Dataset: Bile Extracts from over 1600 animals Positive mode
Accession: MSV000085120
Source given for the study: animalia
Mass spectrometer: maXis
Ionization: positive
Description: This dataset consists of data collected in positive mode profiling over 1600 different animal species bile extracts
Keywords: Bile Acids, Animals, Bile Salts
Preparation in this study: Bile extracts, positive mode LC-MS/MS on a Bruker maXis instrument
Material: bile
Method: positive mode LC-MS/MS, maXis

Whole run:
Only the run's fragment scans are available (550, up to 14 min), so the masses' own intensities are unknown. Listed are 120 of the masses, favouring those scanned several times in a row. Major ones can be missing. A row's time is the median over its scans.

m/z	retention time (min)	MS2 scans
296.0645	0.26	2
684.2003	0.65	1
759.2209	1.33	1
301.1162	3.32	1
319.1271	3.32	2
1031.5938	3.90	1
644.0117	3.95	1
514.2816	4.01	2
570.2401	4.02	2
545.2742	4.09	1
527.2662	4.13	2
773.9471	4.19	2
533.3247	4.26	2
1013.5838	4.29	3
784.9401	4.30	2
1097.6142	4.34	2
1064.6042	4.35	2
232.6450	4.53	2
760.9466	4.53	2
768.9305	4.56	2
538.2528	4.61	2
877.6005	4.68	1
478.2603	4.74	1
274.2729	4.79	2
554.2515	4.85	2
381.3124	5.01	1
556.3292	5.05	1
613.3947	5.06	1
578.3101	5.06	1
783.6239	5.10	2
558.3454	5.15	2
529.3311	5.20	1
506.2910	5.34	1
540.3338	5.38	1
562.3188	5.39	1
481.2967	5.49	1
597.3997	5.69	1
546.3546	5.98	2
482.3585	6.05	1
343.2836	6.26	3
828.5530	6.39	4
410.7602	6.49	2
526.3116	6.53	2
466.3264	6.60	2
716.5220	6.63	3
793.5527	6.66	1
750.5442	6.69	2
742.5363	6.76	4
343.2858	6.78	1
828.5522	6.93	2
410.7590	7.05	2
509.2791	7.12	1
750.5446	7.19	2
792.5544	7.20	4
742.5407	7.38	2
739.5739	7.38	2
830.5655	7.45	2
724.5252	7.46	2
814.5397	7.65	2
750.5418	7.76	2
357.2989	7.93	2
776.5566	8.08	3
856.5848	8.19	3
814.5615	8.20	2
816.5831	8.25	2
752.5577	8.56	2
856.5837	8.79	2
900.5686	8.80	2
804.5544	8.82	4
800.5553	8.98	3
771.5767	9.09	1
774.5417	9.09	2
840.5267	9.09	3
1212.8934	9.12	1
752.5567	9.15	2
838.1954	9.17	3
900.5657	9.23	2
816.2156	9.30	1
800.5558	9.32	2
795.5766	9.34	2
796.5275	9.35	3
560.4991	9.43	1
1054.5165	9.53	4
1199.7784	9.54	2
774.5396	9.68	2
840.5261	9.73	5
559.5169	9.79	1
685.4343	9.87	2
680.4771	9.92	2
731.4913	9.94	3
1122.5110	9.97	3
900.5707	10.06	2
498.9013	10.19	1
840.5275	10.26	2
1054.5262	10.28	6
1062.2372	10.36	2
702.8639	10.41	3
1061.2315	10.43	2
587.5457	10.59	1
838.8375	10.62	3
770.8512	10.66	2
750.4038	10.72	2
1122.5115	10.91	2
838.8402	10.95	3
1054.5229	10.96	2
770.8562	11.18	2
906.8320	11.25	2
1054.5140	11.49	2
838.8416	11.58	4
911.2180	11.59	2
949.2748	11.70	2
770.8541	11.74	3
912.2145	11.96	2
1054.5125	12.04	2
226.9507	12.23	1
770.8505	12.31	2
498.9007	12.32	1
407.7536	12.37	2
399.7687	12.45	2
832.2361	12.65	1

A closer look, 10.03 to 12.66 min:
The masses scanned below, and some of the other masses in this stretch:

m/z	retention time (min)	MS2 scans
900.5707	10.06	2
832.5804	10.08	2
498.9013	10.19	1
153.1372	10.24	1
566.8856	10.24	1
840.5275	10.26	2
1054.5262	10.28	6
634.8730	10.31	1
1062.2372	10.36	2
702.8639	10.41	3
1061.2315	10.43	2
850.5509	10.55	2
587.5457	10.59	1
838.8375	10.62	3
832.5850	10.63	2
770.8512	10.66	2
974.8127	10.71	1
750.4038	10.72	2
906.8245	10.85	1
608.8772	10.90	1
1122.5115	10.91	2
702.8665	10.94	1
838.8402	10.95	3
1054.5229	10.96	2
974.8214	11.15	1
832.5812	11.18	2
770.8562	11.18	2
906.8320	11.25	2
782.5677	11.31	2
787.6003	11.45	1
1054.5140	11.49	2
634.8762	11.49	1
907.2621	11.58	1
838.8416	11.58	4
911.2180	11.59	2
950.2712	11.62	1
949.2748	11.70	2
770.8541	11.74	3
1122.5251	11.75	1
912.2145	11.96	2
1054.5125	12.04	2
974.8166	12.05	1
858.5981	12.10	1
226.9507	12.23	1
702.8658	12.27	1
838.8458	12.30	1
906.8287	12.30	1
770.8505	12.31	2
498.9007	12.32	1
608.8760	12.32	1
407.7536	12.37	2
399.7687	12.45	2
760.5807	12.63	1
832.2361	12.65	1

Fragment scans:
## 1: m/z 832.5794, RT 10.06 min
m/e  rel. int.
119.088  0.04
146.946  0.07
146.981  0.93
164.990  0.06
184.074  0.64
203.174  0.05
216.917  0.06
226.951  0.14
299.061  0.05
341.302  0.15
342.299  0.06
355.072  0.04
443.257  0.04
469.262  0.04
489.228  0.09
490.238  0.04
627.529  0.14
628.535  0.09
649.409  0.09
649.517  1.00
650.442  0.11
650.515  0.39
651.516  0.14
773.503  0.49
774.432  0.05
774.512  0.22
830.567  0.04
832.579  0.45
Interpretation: Best ion formula, uncertain: C46H84NNaO8P+. Confidence 0.61.
Fragment ions: 832.579: precursor; 773.503: C43H75NaO8P+ (loss of C3H9N); 342.299: C20H40NO3+; 341.302: C21H41O3+; 146.981: C2H5NaO4P+

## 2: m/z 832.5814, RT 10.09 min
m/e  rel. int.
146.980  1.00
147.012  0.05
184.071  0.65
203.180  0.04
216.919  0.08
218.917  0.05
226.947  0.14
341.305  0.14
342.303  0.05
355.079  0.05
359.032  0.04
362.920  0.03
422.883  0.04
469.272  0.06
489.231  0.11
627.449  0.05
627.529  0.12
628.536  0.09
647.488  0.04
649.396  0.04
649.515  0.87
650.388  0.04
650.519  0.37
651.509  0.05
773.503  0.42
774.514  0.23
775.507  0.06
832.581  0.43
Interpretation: Best ion formula, uncertain: C46H84NNaO8P+. Confidence 0.61.
Fragment ions: 832.581: precursor; 773.503: C43H75NaO8P+ (loss of C3H9N); 627.449: C37H65NaO4P+; 341.305: C21H41O3+; 203.180: C15H23+; 146.980: C2H5NaO4P+

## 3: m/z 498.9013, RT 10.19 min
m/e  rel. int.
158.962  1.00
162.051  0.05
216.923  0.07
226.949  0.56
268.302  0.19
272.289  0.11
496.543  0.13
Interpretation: Reads as salt cluster ion. This scan alone may not settle the call. Confidence 0.76.

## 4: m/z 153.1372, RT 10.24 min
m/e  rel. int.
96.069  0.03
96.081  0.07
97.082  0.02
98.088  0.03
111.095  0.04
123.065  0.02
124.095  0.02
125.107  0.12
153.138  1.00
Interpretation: Ion formula C9H17N2+; adduct and structure open. This scan alone may not settle the call. Confidence 0.96.
Fragment ions: 153.138: precursor; 125.107: C7H13N2+ (loss of C2H4); 96.081: C6H10N+ (loss of C3H7N)

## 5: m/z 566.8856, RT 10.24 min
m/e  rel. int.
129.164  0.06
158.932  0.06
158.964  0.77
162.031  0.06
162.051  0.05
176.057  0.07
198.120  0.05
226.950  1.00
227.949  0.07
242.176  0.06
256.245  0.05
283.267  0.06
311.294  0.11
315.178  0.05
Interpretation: Reads as salt cluster ion. Confidence 0.53.

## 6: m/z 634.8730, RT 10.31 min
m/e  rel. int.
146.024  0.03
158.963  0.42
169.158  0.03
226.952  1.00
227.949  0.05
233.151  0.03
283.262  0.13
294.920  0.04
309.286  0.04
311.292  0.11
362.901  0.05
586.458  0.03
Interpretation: Reads as salt cluster ion. Confidence 0.80.

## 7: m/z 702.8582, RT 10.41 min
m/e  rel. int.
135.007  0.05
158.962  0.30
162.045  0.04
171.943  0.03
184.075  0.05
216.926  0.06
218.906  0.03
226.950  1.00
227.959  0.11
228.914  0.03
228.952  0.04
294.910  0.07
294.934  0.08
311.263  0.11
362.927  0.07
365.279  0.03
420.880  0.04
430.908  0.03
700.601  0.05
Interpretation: Reads as salt cluster ion. Confidence 0.64.

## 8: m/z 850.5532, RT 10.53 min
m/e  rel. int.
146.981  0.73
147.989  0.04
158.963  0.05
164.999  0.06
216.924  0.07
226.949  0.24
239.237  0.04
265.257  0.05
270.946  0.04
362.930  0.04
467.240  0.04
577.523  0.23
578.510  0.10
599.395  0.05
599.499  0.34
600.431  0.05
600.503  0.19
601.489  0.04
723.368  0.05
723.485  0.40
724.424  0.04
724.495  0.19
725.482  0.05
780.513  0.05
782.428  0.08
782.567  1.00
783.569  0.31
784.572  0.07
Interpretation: Best ion formula, uncertain: C45H82NNaO10P+. Another ion of the same compound would help confirm this. Confidence 0.53.
Fragment ions: 577.523: C37H69O4+; 146.981: C2H5NaO4P+

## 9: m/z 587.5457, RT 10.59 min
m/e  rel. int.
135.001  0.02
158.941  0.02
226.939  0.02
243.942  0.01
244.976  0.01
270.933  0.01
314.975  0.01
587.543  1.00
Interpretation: Reads as inorganic or metal-containing ion. This scan alone may not settle the call. Confidence 0.78.

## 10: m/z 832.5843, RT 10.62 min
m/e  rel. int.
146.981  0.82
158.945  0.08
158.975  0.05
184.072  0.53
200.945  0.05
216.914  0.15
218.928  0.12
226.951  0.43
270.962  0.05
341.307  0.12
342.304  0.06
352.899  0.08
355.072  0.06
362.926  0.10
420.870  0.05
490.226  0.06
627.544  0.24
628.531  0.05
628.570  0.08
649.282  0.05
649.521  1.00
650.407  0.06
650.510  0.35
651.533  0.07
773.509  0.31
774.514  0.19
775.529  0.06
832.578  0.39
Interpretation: Likely the lipid PC 40:7 (C48H82NO8P, [M+H]+). Confidence 0.76.
Fragment ions: 832.578: precursor; 775.529: C45H76O8P+ (loss of C3H7N); 773.509: C45H74O8P+ (loss of C3H9N); 628.531: C40H70NO4+

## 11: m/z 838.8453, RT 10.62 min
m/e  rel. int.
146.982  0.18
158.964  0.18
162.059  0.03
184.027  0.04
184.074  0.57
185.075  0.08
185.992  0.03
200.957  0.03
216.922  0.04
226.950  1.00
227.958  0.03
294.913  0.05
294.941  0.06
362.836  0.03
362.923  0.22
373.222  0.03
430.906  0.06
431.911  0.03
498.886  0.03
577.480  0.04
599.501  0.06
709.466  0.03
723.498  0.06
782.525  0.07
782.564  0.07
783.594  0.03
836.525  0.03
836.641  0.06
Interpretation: Likely salt cluster ion: C12H8O20F6Na11+. This scan alone may not settle the call. Confidence 0.51.

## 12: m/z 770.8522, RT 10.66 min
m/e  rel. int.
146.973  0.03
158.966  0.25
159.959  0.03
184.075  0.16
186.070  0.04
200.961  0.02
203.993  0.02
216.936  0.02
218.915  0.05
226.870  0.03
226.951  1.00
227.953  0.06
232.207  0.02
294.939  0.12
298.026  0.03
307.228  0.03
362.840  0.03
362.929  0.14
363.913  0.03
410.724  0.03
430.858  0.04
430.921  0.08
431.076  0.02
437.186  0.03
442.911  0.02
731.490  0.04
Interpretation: Reads as salt cluster ion. Confidence 0.90.

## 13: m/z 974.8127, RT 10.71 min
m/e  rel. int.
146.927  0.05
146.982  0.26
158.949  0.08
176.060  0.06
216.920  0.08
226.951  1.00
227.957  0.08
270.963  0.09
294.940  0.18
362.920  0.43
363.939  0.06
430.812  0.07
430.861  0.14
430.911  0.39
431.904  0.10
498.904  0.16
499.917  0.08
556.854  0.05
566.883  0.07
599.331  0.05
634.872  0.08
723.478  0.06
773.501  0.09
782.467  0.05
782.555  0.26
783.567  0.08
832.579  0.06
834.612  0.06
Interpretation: Best ion formula, uncertain: C63H108NO6+. Some main peaks are unassigned, so the spectrum may be mixed.

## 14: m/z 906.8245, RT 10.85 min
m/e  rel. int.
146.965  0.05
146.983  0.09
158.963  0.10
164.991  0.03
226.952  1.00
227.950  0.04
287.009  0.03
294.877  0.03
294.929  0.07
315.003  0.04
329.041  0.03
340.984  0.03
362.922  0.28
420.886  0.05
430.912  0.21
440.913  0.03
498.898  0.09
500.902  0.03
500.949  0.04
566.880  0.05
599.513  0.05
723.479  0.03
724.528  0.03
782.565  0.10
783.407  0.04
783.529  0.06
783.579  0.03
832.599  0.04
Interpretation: Reads as salt cluster ion. This scan alone may not settle the call. Confidence 0.88.

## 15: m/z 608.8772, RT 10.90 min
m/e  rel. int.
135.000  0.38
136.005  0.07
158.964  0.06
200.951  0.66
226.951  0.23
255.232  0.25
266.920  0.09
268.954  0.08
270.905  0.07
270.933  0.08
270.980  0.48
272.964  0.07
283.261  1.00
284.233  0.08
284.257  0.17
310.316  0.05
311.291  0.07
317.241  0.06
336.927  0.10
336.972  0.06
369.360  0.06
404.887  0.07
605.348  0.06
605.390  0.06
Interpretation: Reads as inorganic or metal-containing ion. This scan alone may not settle the call. Confidence 0.76.

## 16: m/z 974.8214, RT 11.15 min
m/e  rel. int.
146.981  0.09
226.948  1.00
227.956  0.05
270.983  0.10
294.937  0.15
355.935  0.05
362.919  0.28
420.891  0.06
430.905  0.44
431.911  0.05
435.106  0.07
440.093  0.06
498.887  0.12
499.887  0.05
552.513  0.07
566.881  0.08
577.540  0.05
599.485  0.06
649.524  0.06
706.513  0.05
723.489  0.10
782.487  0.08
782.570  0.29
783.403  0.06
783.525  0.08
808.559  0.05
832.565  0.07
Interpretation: Best ion formula, uncertain: C63H108NO6+. This scan alone may not settle the call. Some main peaks are unassigned, so the spectrum may be mixed.

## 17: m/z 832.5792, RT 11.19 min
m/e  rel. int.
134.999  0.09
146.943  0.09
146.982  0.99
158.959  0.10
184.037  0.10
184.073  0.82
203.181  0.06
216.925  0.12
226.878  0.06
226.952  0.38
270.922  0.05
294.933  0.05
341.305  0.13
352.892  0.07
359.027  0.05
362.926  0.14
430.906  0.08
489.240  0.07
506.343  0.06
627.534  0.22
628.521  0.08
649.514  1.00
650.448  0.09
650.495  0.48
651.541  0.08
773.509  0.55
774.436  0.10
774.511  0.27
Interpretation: Likely formula C48H82NO8P ([M+H]+, ion C48H83NO8P+). Confidence 0.76.
Fragment ions: 773.509: C45H74O8P+ (loss of C3H9N); 650.448: C37H65NO6P+; 627.534: C41H71O4+; 489.240: C27H38O6P+; 341.305: C21H41O3+; 203.181: C15H23+

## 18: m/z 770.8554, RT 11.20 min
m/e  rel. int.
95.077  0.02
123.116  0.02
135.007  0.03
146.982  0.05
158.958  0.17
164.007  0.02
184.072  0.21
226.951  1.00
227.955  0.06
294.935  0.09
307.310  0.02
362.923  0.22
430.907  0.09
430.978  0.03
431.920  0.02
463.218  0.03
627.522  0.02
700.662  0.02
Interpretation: Reads as salt cluster ion. Confidence 0.90.

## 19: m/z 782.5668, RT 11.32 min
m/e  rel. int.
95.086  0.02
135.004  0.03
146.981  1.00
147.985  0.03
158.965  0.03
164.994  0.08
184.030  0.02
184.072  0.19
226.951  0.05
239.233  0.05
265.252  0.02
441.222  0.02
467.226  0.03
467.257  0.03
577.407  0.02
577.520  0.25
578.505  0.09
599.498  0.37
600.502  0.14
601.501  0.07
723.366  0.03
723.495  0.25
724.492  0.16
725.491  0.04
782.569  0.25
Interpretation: Likely formula C42H82NO8P ([M+Na]+, ion C42H82NNaO8P+). Confidence 0.93.
Fragment ions: 782.569: precursor; 724.492: C38H72NNaO8P+ (loss of C4H10); 723.495: C39H73NaO8P+ (loss of C3H9N); 146.981: C2H5NaO4P+

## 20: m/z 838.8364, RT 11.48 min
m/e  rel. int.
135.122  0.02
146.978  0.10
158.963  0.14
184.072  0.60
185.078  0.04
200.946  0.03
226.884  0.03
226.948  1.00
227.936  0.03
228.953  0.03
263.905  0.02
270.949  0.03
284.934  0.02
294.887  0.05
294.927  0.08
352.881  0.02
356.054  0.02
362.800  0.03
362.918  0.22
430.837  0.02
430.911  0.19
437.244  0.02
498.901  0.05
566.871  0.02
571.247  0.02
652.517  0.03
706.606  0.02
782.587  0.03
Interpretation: Reads as salt cluster ion. This scan alone may not settle the call. Confidence 0.88.

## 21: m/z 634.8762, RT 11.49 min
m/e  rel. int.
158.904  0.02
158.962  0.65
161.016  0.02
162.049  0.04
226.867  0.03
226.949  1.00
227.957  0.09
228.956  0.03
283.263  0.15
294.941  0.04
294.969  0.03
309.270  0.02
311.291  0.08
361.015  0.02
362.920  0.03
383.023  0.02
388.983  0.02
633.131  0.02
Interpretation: Reads as salt cluster ion. Confidence 0.80.

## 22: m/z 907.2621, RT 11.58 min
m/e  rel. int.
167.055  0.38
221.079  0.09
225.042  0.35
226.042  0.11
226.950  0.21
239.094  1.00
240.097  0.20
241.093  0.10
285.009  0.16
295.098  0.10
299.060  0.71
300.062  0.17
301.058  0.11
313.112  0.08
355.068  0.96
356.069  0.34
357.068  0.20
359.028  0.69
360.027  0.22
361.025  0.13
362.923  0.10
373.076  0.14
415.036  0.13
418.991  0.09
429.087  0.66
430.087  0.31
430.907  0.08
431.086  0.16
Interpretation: Reads as siloxane background ion. Confidence 0.95.

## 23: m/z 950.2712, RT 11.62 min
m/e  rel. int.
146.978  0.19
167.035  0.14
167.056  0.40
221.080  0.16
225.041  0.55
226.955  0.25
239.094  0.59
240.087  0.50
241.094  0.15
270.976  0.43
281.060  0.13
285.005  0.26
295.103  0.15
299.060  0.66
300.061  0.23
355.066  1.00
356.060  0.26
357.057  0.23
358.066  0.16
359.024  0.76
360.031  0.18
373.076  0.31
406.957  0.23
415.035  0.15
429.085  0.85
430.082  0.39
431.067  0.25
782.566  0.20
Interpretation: Reads as siloxane background ion. Confidence 0.95.

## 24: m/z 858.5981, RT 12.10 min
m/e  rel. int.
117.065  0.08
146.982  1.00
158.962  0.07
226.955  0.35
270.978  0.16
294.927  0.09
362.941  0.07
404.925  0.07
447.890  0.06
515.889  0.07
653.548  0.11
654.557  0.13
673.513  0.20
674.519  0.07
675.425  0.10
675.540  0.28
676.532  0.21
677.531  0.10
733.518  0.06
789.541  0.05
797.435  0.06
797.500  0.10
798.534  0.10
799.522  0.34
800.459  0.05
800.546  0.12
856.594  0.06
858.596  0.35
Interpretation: Best ion formula, uncertain: C48H86NNaO8P+. Confidence 0.61. Class: Glycerophospholipids.
Fragment ions: 800.546: C45H80NNaO7P+ (loss of C3H6O); 799.522: C45H77NaO8P+ (loss of C3H9N); 798.534: C45H78NNaO7P+ (loss of C3H8O)

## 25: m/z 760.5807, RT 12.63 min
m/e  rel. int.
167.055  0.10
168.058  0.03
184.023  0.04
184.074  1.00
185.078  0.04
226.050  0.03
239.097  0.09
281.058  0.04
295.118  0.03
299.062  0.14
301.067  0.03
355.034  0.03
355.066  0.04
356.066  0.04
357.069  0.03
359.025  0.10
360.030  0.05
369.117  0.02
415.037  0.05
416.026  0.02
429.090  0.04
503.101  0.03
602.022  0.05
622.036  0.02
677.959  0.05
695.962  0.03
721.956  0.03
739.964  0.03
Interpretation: Fragments are those of a phosphatidylcholine. Mass fits PC 34:1, C42H82NO8P, as [M+H]+.
Fragment ions: 184.023: C7H6NO5+

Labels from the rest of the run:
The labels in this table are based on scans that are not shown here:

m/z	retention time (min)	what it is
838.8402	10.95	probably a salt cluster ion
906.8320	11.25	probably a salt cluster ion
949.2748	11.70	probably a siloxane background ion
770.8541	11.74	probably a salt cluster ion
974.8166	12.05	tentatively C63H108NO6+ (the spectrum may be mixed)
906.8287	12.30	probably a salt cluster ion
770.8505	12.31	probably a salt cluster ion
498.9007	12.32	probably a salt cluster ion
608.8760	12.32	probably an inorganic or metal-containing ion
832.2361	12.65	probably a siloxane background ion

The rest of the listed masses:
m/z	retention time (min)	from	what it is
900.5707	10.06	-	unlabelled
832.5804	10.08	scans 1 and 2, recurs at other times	tentatively C46H84NNaO8P+ (perhaps background, or a peak's tail)
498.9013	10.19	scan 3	probably a salt cluster ion
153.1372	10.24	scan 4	probably C9H17N2+
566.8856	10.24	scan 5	probably a salt cluster ion
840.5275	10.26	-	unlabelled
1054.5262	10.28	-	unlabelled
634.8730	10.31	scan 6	probably a salt cluster ion
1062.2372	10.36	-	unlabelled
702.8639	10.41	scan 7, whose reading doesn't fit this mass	unlabelled
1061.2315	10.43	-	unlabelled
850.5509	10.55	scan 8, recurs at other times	tentatively C45H82NNaO10P+ (perhaps background, or a peak's tail)
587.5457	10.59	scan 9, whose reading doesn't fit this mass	unlabelled
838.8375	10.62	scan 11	probably a salt cluster ion
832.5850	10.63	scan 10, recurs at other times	likely PC 40:7, C48H82NO8P [M+H]+ (perhaps background, or a peak's tail)
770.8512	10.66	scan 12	probably a salt cluster ion
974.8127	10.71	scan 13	tentatively C63H108NO6+ (the spectrum may be mixed)
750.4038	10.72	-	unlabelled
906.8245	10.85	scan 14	probably a salt cluster ion
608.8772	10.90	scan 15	probably an inorganic or metal-containing ion
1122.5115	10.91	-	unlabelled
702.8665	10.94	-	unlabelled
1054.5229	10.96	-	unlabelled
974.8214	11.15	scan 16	tentatively C63H108NO6+ (the spectrum may be mixed)
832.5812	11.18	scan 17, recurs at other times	probably C48H82NO8P [M+H]+ (perhaps background, or a peak's tail)
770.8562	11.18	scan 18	probably a salt cluster ion
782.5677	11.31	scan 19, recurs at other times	probably C42H82NO8P [M+Na]+ (perhaps background, or a peak's tail)
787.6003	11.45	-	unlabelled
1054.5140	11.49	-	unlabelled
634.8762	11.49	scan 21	probably a salt cluster ion
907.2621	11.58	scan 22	probably a siloxane background ion
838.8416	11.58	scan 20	probably a salt cluster ion
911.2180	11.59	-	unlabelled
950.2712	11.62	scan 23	probably a siloxane background ion
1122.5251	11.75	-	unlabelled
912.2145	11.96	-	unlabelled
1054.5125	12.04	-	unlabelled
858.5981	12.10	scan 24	tentatively C48H86NNaO8P+
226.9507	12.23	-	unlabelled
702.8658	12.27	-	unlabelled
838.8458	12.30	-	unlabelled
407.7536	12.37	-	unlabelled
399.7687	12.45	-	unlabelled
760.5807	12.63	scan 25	PC 34:1, C42H82NO8P [M+H]+